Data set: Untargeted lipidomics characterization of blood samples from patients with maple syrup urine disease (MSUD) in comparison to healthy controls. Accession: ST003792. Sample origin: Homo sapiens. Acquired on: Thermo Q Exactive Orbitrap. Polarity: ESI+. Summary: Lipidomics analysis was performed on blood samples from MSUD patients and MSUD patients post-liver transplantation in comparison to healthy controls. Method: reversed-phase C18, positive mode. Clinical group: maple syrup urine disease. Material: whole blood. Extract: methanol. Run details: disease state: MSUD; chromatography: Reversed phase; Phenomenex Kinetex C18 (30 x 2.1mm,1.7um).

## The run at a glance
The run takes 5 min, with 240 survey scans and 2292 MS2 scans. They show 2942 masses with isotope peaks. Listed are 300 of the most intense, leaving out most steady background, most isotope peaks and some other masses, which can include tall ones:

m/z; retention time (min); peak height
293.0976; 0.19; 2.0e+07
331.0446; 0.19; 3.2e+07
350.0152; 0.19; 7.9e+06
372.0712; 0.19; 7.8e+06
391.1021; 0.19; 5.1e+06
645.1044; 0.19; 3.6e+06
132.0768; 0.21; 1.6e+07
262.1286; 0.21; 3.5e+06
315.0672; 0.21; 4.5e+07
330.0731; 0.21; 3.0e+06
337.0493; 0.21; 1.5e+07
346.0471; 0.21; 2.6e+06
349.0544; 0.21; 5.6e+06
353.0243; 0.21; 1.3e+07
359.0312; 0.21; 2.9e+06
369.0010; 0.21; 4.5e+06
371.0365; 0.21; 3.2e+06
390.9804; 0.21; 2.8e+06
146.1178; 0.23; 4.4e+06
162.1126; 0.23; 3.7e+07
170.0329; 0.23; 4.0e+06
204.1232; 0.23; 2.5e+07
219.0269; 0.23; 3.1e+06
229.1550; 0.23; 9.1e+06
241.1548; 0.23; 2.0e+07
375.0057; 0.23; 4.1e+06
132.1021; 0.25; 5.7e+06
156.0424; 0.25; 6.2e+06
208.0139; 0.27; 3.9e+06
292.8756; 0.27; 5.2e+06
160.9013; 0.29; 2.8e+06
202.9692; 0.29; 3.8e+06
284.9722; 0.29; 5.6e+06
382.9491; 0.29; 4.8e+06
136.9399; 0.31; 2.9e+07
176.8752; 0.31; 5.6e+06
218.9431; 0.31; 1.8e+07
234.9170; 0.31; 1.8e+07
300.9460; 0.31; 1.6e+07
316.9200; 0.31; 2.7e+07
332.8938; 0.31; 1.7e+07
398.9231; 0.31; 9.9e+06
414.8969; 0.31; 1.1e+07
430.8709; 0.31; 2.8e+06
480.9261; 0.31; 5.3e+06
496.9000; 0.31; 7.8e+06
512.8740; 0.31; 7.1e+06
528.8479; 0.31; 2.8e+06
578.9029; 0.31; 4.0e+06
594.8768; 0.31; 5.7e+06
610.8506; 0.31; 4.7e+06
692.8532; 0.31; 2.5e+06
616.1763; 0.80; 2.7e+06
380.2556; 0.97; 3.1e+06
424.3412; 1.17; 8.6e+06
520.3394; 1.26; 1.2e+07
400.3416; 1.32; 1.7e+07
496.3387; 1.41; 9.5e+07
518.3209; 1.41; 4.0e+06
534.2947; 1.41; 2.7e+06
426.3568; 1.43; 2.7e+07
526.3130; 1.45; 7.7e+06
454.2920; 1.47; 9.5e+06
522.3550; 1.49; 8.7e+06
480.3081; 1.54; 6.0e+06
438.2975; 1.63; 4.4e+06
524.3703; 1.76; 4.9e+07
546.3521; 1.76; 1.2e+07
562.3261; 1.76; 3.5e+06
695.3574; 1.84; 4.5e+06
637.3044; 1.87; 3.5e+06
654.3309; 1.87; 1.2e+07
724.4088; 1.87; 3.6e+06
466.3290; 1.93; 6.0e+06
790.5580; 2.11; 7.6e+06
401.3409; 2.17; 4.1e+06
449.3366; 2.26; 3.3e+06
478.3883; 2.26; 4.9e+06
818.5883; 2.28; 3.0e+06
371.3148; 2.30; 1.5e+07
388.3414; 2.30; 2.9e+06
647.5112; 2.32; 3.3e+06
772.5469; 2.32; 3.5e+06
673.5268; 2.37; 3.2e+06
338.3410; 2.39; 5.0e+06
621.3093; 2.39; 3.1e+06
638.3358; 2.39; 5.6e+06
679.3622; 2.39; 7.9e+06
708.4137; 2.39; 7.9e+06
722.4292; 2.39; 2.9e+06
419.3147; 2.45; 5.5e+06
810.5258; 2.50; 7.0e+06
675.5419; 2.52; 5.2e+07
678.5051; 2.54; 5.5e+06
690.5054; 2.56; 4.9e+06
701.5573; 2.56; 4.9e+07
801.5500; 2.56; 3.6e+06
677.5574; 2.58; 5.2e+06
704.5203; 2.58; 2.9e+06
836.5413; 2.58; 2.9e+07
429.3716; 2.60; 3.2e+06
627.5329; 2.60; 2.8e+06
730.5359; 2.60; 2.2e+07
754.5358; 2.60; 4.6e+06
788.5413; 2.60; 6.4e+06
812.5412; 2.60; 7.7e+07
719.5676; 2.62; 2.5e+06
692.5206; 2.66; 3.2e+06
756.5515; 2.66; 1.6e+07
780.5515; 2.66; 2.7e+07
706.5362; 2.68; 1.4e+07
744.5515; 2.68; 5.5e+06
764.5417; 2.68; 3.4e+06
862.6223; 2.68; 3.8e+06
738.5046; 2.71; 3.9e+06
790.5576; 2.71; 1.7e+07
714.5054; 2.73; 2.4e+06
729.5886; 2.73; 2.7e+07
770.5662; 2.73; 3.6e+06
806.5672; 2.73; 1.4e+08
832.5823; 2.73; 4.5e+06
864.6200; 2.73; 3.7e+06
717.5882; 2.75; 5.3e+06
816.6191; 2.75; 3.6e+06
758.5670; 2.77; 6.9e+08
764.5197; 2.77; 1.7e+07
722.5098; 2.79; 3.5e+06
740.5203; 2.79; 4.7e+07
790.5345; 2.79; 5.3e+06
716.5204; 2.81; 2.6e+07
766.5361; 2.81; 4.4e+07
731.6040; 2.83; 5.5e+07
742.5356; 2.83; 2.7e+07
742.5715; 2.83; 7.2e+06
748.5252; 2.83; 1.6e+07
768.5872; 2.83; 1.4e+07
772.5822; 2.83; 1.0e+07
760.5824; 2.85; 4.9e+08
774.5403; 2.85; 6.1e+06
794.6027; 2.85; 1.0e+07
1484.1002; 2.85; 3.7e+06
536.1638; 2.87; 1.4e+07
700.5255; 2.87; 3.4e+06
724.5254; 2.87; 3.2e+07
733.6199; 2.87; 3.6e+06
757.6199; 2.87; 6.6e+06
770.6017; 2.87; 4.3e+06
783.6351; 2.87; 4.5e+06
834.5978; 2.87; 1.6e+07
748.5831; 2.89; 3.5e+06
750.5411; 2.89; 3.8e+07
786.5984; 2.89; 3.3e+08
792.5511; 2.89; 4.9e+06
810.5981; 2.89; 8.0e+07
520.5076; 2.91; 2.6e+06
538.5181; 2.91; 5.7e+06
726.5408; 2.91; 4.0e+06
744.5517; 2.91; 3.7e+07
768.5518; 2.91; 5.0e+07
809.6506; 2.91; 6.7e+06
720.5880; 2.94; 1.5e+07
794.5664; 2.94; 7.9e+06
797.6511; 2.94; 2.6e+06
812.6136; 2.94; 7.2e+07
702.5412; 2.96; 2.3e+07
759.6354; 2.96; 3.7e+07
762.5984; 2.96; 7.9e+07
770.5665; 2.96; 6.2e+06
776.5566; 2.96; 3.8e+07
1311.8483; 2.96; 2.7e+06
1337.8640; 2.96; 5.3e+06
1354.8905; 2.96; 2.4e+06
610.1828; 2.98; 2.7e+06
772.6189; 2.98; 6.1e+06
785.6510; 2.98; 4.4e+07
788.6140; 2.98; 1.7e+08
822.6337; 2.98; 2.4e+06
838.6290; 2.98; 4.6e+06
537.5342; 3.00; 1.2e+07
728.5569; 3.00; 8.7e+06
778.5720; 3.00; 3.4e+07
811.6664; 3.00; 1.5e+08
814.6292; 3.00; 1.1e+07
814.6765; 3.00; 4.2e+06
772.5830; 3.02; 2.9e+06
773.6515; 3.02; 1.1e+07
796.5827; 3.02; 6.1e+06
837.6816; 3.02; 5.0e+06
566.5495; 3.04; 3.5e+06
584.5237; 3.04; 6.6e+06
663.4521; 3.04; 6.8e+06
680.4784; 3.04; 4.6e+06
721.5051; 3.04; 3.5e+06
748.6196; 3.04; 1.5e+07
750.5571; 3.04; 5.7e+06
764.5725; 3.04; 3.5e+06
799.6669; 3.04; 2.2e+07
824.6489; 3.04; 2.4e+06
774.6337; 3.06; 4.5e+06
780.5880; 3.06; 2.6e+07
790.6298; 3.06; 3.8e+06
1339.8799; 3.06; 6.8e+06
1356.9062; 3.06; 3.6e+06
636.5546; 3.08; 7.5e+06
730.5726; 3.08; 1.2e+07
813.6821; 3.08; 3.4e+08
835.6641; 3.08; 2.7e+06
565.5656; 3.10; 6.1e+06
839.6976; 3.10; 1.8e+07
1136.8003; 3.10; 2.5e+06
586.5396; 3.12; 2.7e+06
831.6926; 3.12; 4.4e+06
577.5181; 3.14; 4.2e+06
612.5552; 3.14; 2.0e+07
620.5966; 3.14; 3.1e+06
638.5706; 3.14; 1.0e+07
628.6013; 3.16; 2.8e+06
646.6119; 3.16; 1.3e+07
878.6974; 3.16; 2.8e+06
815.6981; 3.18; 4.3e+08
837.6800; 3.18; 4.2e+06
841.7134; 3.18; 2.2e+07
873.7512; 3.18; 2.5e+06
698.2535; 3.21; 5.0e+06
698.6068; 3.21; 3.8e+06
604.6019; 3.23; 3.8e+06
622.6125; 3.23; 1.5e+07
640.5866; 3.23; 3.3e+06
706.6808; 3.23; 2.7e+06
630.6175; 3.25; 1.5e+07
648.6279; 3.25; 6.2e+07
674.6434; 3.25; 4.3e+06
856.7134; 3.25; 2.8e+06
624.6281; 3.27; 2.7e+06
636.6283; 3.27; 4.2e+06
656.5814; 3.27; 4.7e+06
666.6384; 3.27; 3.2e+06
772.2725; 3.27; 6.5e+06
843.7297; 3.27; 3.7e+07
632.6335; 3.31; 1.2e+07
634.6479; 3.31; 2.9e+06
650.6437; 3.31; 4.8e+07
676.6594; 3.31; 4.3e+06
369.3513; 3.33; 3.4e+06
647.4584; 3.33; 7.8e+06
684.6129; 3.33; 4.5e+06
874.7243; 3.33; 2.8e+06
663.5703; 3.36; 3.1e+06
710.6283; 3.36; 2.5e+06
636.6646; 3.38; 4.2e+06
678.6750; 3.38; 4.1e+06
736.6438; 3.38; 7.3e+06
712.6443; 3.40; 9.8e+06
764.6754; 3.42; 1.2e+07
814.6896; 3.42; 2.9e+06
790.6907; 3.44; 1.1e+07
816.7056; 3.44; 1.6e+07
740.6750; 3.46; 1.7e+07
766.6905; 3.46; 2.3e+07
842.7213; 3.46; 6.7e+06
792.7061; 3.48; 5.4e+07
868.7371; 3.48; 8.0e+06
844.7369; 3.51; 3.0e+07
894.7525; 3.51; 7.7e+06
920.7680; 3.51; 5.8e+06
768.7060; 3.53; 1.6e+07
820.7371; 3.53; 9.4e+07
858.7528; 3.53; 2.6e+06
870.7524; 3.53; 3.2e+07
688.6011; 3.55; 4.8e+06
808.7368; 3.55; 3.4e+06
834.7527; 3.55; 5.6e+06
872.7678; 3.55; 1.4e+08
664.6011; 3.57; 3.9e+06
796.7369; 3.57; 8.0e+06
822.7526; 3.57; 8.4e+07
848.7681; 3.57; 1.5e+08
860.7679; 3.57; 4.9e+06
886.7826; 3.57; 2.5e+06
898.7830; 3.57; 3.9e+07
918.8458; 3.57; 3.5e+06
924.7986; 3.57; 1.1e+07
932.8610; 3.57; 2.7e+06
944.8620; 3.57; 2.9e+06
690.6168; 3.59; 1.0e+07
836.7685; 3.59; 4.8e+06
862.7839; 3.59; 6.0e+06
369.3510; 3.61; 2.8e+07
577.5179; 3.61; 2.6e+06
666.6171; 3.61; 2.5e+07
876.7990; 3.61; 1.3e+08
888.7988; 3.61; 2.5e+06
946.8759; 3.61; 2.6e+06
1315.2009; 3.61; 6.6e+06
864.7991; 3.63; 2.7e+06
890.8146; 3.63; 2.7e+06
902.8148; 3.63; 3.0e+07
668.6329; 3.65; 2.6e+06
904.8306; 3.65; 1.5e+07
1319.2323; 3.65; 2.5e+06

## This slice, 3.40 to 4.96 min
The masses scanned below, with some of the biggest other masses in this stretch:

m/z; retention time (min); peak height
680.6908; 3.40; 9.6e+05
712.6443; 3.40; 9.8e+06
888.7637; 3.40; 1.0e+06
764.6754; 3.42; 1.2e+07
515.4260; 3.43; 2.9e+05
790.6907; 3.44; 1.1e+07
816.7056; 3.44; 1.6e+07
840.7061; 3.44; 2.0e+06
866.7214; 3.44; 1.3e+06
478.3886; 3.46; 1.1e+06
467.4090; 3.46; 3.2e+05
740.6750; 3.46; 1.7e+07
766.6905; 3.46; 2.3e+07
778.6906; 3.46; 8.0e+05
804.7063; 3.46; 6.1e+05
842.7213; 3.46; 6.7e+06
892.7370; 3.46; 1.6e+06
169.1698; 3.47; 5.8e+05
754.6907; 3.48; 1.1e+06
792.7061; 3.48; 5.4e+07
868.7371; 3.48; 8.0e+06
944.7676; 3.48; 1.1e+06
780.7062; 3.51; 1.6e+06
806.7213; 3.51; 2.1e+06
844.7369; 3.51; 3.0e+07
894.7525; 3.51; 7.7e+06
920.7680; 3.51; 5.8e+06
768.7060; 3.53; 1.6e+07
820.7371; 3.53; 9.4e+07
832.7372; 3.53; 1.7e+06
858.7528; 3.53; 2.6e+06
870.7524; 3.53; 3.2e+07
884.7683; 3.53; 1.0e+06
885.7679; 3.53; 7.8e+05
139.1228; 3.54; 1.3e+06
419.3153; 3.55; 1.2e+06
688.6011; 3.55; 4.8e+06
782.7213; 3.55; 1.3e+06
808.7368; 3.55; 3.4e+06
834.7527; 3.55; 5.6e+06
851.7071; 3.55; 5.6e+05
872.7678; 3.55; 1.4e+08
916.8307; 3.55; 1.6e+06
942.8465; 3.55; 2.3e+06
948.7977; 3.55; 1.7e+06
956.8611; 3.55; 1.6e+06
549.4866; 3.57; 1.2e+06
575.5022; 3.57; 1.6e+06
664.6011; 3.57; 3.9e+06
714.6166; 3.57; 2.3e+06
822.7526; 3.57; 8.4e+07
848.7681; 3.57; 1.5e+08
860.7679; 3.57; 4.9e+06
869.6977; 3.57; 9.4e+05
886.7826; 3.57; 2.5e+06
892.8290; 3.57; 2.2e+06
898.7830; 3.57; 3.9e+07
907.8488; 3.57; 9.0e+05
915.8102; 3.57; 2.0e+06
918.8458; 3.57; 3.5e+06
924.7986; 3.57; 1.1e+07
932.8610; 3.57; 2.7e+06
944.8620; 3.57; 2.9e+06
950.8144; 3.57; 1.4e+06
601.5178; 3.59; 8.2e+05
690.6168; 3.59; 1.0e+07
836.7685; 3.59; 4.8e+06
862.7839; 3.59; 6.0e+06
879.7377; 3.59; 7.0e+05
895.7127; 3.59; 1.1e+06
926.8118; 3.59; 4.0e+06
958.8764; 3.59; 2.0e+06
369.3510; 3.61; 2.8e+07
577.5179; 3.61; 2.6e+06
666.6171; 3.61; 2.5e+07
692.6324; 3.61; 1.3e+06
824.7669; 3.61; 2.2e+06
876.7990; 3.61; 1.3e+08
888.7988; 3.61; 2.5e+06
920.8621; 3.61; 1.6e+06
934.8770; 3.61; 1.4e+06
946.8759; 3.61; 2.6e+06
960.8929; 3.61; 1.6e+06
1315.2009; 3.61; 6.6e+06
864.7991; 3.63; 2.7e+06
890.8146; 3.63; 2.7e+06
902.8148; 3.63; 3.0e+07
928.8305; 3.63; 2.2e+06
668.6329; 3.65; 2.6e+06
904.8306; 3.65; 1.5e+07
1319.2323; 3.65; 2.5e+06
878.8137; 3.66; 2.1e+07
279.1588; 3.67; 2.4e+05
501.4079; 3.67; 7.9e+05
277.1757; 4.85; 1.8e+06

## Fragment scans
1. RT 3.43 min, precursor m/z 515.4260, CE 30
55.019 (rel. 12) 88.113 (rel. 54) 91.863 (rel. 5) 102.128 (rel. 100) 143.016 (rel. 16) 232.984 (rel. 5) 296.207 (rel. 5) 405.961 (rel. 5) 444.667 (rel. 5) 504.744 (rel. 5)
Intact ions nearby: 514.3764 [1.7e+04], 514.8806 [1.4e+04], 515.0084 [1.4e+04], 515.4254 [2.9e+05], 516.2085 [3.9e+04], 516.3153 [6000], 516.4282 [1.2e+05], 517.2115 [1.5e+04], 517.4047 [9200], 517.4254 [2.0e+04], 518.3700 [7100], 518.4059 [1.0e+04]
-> No confident formula. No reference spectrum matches.

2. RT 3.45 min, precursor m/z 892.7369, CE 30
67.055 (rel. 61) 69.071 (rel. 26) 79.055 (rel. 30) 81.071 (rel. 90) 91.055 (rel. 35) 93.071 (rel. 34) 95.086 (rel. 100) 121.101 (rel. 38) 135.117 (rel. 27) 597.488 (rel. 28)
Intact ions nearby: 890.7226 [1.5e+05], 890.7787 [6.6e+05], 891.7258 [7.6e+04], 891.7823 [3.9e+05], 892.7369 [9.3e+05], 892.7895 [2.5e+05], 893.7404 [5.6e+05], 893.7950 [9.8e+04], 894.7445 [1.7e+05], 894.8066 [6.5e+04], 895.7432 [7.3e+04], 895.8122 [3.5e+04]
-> [M+NH4]+ of TG 54:8, C57H94O6 (rule-based lipid annotation).
Peak formulas, by exact mass: 597.488 = C39H65O4+; 135.117 = C10H15+; 121.101 = C9H13+; 95.086 = C7H11+; 93.071 = C7H9+; 91.055 = C7H7+; 81.071 = C6H9+; 79.055 = C6H7+; 69.071 = C5H9+; 67.055 = C5H7+

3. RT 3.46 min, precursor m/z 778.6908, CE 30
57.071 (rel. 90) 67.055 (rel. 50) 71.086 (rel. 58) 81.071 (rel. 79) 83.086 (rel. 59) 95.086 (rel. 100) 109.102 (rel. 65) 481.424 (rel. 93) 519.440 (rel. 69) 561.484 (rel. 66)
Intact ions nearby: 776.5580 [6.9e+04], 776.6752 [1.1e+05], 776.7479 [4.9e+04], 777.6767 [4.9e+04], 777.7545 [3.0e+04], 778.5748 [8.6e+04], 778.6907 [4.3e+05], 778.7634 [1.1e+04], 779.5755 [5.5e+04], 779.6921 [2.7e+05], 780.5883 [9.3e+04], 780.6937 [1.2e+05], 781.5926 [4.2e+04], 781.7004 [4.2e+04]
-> C48H92NO6+; most likely C48H88O6 as [M+NH4]+. No structure assigned. Confidence 0.96. Class: Glycerolipids.
Peak formulas, by exact mass: 109.102 = C8H13+; 95.086 = C7H11+; 83.086 = C6H11+; 81.071 = C6H9+; 71.086 = C5H11+; 67.055 = C5H7+; 57.071 = C4H9+

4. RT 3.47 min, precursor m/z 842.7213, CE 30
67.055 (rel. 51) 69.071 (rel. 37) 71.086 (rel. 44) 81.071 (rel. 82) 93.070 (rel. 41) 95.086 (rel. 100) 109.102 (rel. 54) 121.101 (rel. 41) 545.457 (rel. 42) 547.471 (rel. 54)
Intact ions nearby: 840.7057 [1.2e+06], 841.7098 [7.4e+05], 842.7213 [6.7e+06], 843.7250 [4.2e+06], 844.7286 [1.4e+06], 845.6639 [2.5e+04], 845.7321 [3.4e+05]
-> Lipid: TG 50:5 (C53H92O6, [M+NH4]+). Sum composition; the individual chains are not resolved.
Peak formulas, by exact mass: 545.457 = C35H61O4+; 121.101 = C9H13+; 109.102 = C8H13+; 95.086 = C7H11+; 93.070 = C7H9+; 81.071 = C6H9+; 71.086 = C5H11+; 69.071 = C5H9+; 67.055 = C5H7+

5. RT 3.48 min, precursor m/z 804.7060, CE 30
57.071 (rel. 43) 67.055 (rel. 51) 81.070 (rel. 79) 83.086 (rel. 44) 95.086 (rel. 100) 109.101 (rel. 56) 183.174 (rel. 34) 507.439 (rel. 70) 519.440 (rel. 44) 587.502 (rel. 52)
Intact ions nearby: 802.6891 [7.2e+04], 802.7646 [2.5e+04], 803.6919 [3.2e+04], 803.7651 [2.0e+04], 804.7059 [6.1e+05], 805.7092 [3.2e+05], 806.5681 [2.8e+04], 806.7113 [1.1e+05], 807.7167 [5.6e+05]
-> Best ion formula, uncertain: C50H94NO6+.
Peak formulas, by exact mass: 109.101 = C8H13+; 95.086 = C7H11+; 83.086 = C6H11+; 81.070 = C6H9+; 67.055 = C5H7+; 57.071 = C4H9+

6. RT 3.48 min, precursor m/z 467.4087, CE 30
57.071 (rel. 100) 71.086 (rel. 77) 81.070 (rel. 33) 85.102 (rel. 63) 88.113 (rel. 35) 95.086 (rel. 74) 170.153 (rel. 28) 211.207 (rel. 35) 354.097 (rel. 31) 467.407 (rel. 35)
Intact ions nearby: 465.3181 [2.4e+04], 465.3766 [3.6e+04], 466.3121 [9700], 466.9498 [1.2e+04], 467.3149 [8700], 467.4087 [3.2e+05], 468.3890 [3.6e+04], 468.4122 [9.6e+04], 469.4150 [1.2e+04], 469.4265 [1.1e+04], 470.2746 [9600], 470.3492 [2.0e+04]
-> Best ion formula, uncertain: C29H55O4+. Possibly formed in the source. Confidence 0.60.
Peak formulas, by exact mass: 467.407 = precursor; 211.207 = C14H27O+; 95.086 = C7H11+; 85.102 = C6H13+; 81.070 = C6H9+; 71.086 = C5H11+; 57.071 = C4H9+

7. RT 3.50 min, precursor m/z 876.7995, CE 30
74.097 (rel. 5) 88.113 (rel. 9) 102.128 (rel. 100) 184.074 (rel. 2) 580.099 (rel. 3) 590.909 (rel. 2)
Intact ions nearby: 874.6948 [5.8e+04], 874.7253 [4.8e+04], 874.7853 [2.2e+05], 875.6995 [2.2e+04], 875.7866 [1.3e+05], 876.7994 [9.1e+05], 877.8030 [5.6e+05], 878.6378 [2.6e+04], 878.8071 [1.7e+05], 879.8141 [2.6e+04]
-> Best ion formula, uncertain: C55H106NO6+. Confidence 0.85. Class: Glycerolipids.

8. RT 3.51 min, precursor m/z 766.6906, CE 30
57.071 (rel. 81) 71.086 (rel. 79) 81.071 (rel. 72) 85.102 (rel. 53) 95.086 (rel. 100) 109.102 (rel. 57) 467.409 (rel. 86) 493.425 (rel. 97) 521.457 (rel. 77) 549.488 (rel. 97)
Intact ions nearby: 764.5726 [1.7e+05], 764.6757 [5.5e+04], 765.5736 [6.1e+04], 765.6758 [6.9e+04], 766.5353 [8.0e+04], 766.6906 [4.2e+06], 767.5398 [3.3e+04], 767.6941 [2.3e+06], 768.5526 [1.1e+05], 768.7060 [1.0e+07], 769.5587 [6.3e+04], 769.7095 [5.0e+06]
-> Composition C47H92NO6+; not identified further. Confidence 0.98. Class: Glycerolipids.
Peak formulas, by exact mass: 521.457 = C33H61O4+; 109.102 = C8H13+; 95.086 = C7H11+; 85.102 = C6H13+; 81.071 = C6H9+; 71.086 = C5H11+; 57.071 = C4H9+

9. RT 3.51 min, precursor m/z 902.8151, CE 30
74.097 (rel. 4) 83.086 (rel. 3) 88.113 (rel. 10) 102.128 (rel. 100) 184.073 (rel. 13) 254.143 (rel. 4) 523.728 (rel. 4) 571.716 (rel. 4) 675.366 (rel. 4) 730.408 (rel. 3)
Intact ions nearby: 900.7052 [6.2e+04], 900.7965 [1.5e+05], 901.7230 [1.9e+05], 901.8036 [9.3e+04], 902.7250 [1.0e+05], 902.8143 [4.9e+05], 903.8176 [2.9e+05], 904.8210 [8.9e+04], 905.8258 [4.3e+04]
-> Composition C57H108NO6+; not identified further. Confidence 0.98. Class: Glycerolipids.

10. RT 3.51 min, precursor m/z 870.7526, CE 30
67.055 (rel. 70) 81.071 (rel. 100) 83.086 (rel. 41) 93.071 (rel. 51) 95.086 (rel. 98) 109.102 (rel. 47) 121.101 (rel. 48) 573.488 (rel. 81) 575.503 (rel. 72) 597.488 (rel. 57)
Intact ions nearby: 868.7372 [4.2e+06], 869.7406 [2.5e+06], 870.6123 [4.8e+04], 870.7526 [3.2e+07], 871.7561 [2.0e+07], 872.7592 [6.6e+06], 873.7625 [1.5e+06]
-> Level 3: TG 52:5 | C55H96O6 | [M+NH4]+.
Peak formulas, by exact mass: 597.488 = C39H65O4+; 121.101 = C9H13+; 109.102 = C8H13+; 95.086 = C7H11+; 93.071 = C7H9+; 83.086 = C6H11+; 81.071 = C6H9+; 67.055 = C5H7+

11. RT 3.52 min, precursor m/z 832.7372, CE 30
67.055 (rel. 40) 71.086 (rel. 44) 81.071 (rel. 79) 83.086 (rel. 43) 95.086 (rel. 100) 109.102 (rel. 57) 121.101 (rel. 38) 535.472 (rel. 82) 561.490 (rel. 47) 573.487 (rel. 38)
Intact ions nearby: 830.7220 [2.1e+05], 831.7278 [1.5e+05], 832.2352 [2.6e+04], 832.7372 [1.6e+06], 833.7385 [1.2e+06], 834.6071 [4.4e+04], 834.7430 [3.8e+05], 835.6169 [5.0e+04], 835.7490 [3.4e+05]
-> Level 3: TG 49:3 | C52H94O6 | [M+NH4]+.
Peak formulas, by exact mass: 561.490 = C36H65O4+; 121.101 = C9H13+; 109.102 = C8H13+; 95.086 = C7H11+; 83.086 = C6H11+; 81.071 = C6H9+; 71.086 = C5H11+; 67.055 = C5H7+

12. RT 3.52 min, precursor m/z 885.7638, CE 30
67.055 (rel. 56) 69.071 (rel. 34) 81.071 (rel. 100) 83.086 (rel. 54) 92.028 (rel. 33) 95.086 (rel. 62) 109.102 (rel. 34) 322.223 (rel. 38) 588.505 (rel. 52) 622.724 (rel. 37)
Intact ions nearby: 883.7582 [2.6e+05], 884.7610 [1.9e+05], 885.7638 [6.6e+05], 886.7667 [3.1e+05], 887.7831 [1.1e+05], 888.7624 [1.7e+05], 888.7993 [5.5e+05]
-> Composition C55H101N2O6+; not identified further. Another ion of the same compound would help confirm this. Confidence 0.92.
Peak formulas, by exact mass: 322.223 = C15H32NO6+; 109.102 = C8H13+; 95.086 = C7H11+; 83.086 = C6H11+; 81.071 = C6H9+; 69.071 = C5H9+; 67.055 = C5H7+

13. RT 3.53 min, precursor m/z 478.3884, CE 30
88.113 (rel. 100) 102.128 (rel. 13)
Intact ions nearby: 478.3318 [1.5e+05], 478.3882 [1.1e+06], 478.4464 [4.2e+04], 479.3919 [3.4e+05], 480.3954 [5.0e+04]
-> Best ion formula, uncertain: C29H52NO4+. Confidence 0.81. Class: Steroids and steroid derivatives.
Peak formulas, by exact mass: 102.128 = C6H16N+; 88.113 = C5H14N+

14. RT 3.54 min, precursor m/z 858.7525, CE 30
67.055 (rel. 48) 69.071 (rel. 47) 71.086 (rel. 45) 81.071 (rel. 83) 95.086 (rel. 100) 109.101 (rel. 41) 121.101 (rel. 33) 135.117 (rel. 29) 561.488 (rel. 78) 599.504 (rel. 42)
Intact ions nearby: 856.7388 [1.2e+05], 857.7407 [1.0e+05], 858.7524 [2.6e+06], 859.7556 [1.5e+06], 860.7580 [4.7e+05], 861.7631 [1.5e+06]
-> Level 3: TG 51:4 | C54H96O6 | [M+NH4]+.
Peak formulas, by exact mass: 599.504 = C39H67O4+; 135.117 = C10H15+; 121.101 = C9H13+; 109.101 = C8H13+; 95.086 = C7H11+; 81.071 = C6H9+; 71.086 = C5H11+; 69.071 = C5H9+; 67.055 = C5H7+

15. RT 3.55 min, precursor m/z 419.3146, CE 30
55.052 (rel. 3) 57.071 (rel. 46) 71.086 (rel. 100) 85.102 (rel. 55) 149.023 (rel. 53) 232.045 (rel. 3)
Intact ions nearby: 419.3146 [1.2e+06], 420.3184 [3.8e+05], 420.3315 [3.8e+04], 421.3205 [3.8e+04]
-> No confident formula. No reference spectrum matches.

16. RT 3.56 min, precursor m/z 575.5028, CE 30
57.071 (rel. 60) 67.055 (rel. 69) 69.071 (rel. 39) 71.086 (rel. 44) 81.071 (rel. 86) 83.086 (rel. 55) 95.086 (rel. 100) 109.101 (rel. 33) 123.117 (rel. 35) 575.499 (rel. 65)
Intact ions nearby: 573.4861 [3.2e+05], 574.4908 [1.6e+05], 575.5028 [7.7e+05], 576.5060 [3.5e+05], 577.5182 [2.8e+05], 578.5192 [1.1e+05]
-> Formula candidates: C37H67O4+, score 0.85. Assuming C37H67O4+: peaks explained: 123.117 C9H15+, 109.101 C8H13+, 95.086 C7H11+, 83.086 C6H11+, 81.071 C6H9+, 71.086 C5H11+, 69.071 C5H9+, 67.055 C5H7+, 57.071 C4H9+. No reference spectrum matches.

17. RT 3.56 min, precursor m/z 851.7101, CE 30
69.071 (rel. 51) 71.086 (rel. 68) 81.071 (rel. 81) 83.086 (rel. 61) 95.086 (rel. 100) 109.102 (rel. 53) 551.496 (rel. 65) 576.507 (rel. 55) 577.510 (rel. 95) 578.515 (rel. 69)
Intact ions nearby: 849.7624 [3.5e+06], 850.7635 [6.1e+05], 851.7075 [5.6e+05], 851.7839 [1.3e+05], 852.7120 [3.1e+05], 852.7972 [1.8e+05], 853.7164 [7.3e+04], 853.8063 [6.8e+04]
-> Best ion formula, uncertain: C53H96NaO6+.

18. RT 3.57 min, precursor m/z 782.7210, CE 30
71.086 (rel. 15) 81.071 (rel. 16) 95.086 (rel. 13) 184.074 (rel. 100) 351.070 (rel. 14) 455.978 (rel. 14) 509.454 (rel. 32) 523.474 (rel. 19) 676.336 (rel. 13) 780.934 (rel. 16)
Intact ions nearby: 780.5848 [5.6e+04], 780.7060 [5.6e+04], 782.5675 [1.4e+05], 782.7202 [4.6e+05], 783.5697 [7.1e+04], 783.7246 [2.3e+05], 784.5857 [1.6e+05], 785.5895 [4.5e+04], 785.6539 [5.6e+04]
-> No confident formula. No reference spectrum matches.

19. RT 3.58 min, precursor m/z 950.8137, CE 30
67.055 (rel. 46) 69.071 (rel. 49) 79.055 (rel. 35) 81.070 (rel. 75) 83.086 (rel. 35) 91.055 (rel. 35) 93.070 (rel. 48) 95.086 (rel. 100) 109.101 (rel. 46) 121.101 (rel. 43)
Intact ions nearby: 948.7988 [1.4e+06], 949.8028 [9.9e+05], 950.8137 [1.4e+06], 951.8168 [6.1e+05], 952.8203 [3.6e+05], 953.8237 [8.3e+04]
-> Composition C61H108NO6+; not identified further. Confidence 1.00. Class: Glycerolipids.
Peak formulas, by exact mass: 121.101 = C9H13+; 109.101 = C8H13+; 95.086 = C7H11+; 93.070 = C7H9+; 91.055 = C7H7+; 83.086 = C6H11+; 81.070 = C6H9+; 79.055 = C6H7+; 69.071 = C5H9+; 67.055 = C5H7+

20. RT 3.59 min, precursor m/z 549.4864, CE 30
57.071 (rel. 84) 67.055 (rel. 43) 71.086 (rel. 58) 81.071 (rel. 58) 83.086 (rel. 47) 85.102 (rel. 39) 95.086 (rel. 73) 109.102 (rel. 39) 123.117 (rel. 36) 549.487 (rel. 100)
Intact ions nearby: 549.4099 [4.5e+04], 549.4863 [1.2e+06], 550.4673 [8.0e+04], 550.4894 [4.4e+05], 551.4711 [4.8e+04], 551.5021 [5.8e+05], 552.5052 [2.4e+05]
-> C35H65O4+; most likely C35H66O5 as [M+H-H2O]+. No structure assigned. Confidence 0.95. Class: Glycerolipids.
Peak formulas, by exact mass: 549.487 = precursor; 123.117 = C9H15+; 109.102 = C8H13+; 95.086 = C7H11+; 85.102 = C6H13+; 83.086 = C6H11+; 81.071 = C6H9+; 71.086 = C5H11+; 67.055 = C5H7+; 57.071 = C4H9+

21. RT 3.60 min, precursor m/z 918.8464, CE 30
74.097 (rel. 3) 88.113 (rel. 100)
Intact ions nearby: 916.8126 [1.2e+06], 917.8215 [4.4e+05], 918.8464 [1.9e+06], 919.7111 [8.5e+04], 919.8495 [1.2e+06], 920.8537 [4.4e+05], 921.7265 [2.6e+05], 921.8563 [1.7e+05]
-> Best ion formula, uncertain: C58H112NO6+. Confidence 0.83.

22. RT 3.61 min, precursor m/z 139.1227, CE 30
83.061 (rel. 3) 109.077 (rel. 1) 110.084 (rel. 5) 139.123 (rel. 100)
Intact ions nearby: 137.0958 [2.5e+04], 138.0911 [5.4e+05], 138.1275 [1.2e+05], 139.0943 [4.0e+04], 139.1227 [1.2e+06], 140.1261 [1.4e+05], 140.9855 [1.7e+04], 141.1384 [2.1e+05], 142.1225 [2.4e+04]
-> C8H15N2+; most likely C8H14N2 as [M+H]+. No structure assigned. Confidence 0.81.
Peak formulas, by exact mass: 139.123 = precursor; 109.077 = C6H9N2+ (loss of C2H6); 83.061 = C4H7N2+ (loss of C4H8)

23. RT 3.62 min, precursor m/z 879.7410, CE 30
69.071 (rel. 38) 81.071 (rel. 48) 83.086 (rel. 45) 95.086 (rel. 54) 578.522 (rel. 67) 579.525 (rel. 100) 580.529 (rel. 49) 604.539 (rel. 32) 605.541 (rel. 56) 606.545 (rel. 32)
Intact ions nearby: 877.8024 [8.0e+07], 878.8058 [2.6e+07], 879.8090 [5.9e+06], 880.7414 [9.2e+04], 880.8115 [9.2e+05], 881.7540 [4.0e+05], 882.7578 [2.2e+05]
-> Best ion formula, uncertain: C55H100NaO6+. This scan alone may not settle the call. The spectrum may be mixed.

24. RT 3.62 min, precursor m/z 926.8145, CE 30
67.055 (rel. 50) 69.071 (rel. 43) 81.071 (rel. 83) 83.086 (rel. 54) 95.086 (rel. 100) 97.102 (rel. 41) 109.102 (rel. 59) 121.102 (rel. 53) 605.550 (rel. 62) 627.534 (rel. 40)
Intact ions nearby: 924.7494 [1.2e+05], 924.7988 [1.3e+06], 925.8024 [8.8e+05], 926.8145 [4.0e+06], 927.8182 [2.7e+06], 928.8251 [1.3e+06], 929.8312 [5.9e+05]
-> Composition C57H109NNaO6+; not identified further. Another ion of the same compound would help confirm this. Confidence 0.94.
Peak formulas, by exact mass: 627.534 = C39H72NaO4+; 605.550 = C37H74NaO4+; 121.102 = C9H13+; 109.102 = C8H13+; 97.102 = C7H13+; 95.086 = C7H11+; 83.086 = C6H11+; 81.071 = C6H9+; 69.071 = C5H9+; 67.055 = C5H7+

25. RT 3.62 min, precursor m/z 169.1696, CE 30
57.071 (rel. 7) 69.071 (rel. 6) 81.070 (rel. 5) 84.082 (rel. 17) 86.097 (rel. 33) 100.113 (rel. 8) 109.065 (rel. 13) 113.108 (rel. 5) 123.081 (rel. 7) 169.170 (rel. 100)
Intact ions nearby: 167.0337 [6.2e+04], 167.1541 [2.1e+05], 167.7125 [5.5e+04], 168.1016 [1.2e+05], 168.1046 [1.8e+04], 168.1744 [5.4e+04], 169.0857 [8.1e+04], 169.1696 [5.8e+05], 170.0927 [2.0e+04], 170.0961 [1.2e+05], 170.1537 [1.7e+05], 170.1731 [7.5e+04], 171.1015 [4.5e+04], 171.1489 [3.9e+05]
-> C10H21N2+; most likely C10H20N2 as [M+H]+. No structure assigned. Confidence 0.73.
Peak formulas, by exact mass: 169.170 = precursor; 113.108 = C6H13N2+ (loss of C4H8); 100.113 = C6H14N+ (loss of C4H7N); 86.097 = C5H12N+ (loss of C5H9N); 84.082 = C5H10N+ (loss of C5H11N); 81.070 = C6H9+ (loss of C4H12N2); 69.071 = C5H9+; 57.071 = C4H9+

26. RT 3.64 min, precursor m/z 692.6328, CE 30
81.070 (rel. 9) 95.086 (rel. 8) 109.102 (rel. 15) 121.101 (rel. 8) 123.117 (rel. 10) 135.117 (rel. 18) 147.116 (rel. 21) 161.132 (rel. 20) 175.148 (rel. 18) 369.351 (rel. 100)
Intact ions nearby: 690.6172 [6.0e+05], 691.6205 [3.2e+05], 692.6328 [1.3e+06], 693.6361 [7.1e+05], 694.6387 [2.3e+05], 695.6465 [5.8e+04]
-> cholesteryl ester; CE 20:3; C47H78O2; [M+NH4]+. The chain is known only by its carbons and double bonds.
Peak formulas, by exact mass: 161.132 = C12H17+; 135.117 = C10H15+; 123.117 = C9H15+; 121.101 = C9H13+; 109.102 = C8H13+; 95.086 = C7H11+; 81.070 = C6H9+

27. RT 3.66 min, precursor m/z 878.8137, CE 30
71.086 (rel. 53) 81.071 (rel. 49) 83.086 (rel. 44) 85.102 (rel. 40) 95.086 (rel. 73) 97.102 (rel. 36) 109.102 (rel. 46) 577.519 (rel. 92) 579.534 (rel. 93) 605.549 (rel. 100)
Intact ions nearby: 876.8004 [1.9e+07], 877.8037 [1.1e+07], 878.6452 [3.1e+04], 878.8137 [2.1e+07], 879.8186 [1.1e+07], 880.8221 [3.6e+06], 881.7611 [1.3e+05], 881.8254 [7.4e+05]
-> triacylglycerol; TG 52:1; C55H104O6; [M+NH4]+.
Peak formulas, by exact mass: 109.102 = C8H13+; 97.102 = C7H13+; 95.086 = C7H11+; 85.102 = C6H13+; 83.086 = C6H11+; 81.071 = C6H9+; 71.086 = C5H11+

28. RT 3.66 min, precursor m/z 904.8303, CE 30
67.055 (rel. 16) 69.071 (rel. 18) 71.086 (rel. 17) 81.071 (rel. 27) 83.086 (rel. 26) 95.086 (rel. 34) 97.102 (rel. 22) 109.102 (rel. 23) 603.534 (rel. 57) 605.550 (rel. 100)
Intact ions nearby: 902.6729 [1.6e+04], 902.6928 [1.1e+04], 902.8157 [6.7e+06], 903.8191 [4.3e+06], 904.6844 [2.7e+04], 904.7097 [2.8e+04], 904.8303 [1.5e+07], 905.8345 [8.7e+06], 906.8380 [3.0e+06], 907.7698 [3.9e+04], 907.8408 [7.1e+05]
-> Lipid: TG 54:2 (C57H106O6, [M+NH4]+).
Peak formulas, by exact mass: 109.102 = C8H13+; 97.102 = C7H13+; 95.086 = C7H11+; 83.086 = C6H11+; 81.071 = C6H9+; 71.086 = C5H11+; 69.071 = C5H9+; 67.055 = C5H7+

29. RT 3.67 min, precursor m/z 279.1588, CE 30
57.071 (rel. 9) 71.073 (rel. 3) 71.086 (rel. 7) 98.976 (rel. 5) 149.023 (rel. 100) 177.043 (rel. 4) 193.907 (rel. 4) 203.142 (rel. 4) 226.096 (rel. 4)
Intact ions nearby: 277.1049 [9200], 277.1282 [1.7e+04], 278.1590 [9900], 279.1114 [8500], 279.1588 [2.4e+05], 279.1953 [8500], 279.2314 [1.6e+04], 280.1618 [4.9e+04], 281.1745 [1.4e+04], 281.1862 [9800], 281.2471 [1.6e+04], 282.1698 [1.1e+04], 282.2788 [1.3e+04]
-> C16H23O4+; most likely C16H22O4 as [M+H]+. No structure assigned. Confidence 0.97. Class: Benzene and substituted derivatives.
Peak formulas, by exact mass: 149.023 = C8H5O3+; 71.086 = C5H11+; 57.071 = C4H9+

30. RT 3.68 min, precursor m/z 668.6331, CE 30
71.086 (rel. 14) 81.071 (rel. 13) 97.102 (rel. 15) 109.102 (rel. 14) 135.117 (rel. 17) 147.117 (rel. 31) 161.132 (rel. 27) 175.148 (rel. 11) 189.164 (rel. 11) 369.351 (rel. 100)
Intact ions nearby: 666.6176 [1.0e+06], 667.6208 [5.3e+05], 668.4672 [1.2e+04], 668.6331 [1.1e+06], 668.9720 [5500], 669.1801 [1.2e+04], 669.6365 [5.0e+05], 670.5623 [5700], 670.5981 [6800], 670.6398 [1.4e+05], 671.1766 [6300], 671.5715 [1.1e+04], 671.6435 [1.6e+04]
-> Fragments are those of a cholesteryl ester. Mass fits CE 18:1, C45H78O2, as [M+NH4]+.
Peak formulas, by exact mass: 189.164 = C14H21+; 175.148 = C13H19+; 147.117 = C11H15+; 135.117 = C10H15+; 109.102 = C8H13+; 97.102 = C7H13+; 81.071 = C6H9+; 71.086 = C5H11+

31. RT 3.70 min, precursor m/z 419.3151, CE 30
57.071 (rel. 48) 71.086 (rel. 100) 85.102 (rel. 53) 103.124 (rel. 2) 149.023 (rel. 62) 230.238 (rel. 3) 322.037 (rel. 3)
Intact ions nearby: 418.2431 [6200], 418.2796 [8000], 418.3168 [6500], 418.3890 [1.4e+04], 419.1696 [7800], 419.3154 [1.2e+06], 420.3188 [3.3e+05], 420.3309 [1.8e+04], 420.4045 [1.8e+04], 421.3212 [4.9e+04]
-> No confident formula. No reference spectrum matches.

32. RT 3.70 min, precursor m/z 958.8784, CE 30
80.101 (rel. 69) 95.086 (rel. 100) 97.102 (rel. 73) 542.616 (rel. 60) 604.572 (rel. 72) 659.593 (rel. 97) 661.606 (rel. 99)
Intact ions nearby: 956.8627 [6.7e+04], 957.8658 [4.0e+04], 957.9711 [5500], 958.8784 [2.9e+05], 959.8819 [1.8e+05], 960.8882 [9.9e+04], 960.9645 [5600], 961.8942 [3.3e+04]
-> Composition C61H116NO6+; not identified further. Confidence 0.96. Class: Glycerolipids.
Peak formulas, by exact mass: 661.606 = C42H79NO4+•; 604.572 = C39H74NO3+; 97.102 = C7H13+; 95.086 = C7H11+

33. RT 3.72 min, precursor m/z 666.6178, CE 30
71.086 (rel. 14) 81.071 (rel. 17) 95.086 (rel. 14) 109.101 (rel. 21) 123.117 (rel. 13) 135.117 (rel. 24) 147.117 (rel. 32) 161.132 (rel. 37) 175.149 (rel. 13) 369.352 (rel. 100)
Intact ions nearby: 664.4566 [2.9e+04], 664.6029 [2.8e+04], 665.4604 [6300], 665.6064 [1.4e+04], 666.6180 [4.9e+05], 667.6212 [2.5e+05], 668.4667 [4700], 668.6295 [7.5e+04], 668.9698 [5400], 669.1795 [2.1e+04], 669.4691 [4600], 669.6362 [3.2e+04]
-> Lipid: CE 18:2 (C45H76O2, [M+NH4]+). Double-bond position and branching are not determined.
Peak formulas, by exact mass: 369.352 = C27H45+; 175.149 = C13H19+; 161.132 = C12H17+; 147.117 = C11H15+; 135.117 = C10H15+; 123.117 = C9H15+; 109.101 = C8H13+; 95.086 = C7H11+; 81.071 = C6H9+; 71.086 = C5H11+

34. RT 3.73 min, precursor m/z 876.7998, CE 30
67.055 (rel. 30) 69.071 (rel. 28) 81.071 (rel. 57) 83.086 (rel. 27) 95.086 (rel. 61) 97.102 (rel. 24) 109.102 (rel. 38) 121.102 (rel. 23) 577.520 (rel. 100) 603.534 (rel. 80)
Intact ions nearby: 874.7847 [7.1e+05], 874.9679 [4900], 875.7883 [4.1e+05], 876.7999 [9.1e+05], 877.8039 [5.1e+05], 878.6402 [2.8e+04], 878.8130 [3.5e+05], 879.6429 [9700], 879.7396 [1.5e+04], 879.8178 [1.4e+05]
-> triacylglycerol; TG 52:2; C55H102O6; [M+NH4]+.
Peak formulas, by exact mass: 577.520 = C37H69O4+; 121.102 = C9H13+; 109.102 = C8H13+; 97.102 = C7H13+; 95.086 = C7H11+; 83.086 = C6H11+; 81.071 = C6H9+; 69.071 = C5H9+; 67.055 = C5H7+

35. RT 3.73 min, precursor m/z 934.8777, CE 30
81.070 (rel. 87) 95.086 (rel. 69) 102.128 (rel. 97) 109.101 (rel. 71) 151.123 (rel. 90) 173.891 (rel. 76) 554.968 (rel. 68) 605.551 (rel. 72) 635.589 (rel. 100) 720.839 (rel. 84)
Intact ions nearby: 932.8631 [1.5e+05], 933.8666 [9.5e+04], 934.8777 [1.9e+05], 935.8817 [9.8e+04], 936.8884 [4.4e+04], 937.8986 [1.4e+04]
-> Composition C59H116NO6+; not identified further. Confidence 0.98. Class: Glycerolipids.
Peak formulas, by exact mass: 605.551 = C39H73O4+; 109.101 = C8H13+; 95.086 = C7H11+; 81.070 = C6H9+

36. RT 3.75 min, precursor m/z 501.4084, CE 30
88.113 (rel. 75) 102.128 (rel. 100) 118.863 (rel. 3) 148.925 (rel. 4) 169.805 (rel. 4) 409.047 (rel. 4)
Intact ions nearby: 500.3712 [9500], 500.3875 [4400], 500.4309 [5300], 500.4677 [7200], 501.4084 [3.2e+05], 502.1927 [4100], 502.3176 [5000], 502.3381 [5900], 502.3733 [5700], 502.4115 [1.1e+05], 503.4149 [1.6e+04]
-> Formula candidates: C28H57N2O3S+, score 0.14. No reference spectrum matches.

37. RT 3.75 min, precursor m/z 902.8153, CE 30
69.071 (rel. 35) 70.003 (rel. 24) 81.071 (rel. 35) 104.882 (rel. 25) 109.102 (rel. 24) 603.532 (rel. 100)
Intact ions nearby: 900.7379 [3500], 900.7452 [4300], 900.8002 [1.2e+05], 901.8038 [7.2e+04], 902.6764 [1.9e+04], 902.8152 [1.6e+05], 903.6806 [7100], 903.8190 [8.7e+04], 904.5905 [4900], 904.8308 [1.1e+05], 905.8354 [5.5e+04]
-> Composition C57H108NO6+; not identified further.

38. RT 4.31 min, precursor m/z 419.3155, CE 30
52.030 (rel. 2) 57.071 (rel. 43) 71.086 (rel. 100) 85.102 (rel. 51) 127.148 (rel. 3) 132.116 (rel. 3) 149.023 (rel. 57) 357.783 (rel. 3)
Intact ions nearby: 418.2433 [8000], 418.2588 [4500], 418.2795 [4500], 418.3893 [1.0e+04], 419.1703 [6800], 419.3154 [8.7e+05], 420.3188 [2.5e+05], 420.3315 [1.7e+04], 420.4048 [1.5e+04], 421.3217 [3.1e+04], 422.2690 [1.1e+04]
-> No confident formula. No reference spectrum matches.

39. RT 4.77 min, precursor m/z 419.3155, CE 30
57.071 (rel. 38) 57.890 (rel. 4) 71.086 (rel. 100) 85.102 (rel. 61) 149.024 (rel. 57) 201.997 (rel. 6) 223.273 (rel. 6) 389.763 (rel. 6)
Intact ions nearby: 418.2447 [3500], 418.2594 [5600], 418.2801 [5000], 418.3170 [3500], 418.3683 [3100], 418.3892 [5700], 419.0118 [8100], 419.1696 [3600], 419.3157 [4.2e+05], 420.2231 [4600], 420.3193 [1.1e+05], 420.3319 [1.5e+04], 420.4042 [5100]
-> Formula candidates: C26H43O4+, score 0.78. Top candidate: [M+H]+ of C26H42O4. Assuming C26H43O4+: peaks explained: 149.024 C8H5O3+, 85.102 C6H13+, 71.086 C5H11+, 57.071 C4H9+. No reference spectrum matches.

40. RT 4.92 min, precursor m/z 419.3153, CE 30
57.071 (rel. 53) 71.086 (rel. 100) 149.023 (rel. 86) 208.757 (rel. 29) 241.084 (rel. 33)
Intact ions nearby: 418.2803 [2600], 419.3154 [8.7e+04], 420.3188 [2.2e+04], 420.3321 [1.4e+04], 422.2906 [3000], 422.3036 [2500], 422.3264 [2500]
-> C26H43O4+; most likely C26H42O4 as [M+H]+. No structure assigned. Confidence 0.77. Class: Benzene and substituted derivatives.
Peak formulas, by exact mass: 149.023 = C8H5O3+; 71.086 = C5H11+; 57.071 = C4H9+

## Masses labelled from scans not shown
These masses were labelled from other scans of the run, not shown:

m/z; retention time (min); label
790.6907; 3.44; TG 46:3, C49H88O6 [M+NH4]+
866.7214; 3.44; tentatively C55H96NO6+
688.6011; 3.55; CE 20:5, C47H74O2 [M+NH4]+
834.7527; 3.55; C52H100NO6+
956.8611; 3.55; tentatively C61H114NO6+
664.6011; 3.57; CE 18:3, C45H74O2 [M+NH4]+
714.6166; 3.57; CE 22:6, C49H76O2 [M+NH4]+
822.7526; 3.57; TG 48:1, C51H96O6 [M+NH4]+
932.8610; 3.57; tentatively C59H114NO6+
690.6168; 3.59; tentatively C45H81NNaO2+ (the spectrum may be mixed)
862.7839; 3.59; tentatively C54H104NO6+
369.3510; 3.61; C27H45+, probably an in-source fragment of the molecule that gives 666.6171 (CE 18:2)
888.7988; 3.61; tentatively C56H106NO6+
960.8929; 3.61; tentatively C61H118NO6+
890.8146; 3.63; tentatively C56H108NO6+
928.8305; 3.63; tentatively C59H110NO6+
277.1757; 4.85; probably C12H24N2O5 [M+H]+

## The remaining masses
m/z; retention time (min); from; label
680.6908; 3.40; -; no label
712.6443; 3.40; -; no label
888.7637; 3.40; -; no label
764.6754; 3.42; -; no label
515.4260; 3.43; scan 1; no label
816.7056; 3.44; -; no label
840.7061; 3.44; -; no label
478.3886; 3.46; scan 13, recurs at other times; tentatively C29H52NO4+ (perhaps background, or a peak's tail)
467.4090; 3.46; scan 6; tentatively C29H55O4+
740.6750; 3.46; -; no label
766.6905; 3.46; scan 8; C47H92NO6+
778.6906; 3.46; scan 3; probably C48H88O6 [M+NH4]+
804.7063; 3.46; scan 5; tentatively C50H94NO6+
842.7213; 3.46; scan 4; TG 50:5, C53H92O6 [M+NH4]+
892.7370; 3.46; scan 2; TG 54:8, C57H94O6 [M+NH4]+
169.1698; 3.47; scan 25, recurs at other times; probably C10H20N2 [M+H]+ (perhaps background, or a peak's tail)
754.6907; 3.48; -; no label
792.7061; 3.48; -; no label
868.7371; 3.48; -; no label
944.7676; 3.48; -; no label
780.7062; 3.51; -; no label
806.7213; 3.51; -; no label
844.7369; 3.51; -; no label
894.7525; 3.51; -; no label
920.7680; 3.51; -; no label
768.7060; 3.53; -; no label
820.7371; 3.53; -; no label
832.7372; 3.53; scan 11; TG 49:3, C52H94O6 [M+NH4]+
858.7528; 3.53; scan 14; TG 51:4, C54H96O6 [M+NH4]+
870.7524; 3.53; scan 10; TG 52:5, C55H96O6 [M+NH4]+
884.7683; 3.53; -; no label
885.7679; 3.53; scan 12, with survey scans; probably an isotope peak of 884.7683, and not the ion that its scan alone suggests
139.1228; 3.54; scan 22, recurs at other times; probably C8H14N2 [M+H]+ (perhaps background, or a peak's tail)
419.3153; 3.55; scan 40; probably C26H42O4 [M+H]+
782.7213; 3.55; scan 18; no label
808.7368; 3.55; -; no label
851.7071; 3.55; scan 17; tentatively C53H96NaO6+
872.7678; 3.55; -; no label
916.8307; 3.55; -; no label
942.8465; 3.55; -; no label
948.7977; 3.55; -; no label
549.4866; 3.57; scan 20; probably C35H66O5 [M+H-H2O]+
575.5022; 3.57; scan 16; no label
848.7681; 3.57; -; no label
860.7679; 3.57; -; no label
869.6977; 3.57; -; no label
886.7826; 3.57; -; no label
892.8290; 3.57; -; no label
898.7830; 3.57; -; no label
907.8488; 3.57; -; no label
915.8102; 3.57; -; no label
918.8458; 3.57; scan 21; tentatively C58H112NO6+
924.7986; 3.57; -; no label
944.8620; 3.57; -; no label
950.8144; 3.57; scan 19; C61H108NO6+
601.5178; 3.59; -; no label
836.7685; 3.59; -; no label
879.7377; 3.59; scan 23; tentatively C55H100NaO6+ (the spectrum may be mixed)
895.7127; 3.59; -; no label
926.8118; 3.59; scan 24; probably C57H109NNaO6+
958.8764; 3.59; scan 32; C61H116NO6+
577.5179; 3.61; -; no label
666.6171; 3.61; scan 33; CE 18:2, C45H76O2 [M+NH4]+
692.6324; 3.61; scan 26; CE 20:3, C47H78O2 [M+NH4]+
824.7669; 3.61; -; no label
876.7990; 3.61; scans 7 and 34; TG 52:2, C55H102O6 [M+NH4]+
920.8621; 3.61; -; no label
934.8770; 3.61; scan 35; C59H116NO6+
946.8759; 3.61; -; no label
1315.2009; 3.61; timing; probably [2M+NH4]+ of the molecule that gives 666.6171 (CE 18:2)
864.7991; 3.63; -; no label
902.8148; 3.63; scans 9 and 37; C57H108NO6+
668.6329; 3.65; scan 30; CE 18:1, C45H78O2 [M+NH4]+
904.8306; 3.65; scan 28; TG 54:2, C57H106O6 [M+NH4]+
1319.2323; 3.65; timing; probably [2M+NH4]+ of the molecule that gives 668.6329 (CE 18:1)
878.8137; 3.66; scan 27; TG 52:1, C55H104O6 [M+NH4]+
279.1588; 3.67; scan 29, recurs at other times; probably C16H22O4 [M+H]+ (perhaps background, or a peak's tail)
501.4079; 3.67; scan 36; no label

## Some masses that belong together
- At 3.61 min, 3 masses probably come from one molecule, CE 18:2 (C45H76O2): 666.6171 [M+NH4]+, 1315.2009 [2M+NH4]+ and 369.3510 fragment.
- At 3.65 min, 2 masses probably come from one molecule, CE 18:1 (C45H78O2): 668.6329 [M+NH4]+ and 1319.2323 [2M+NH4]+.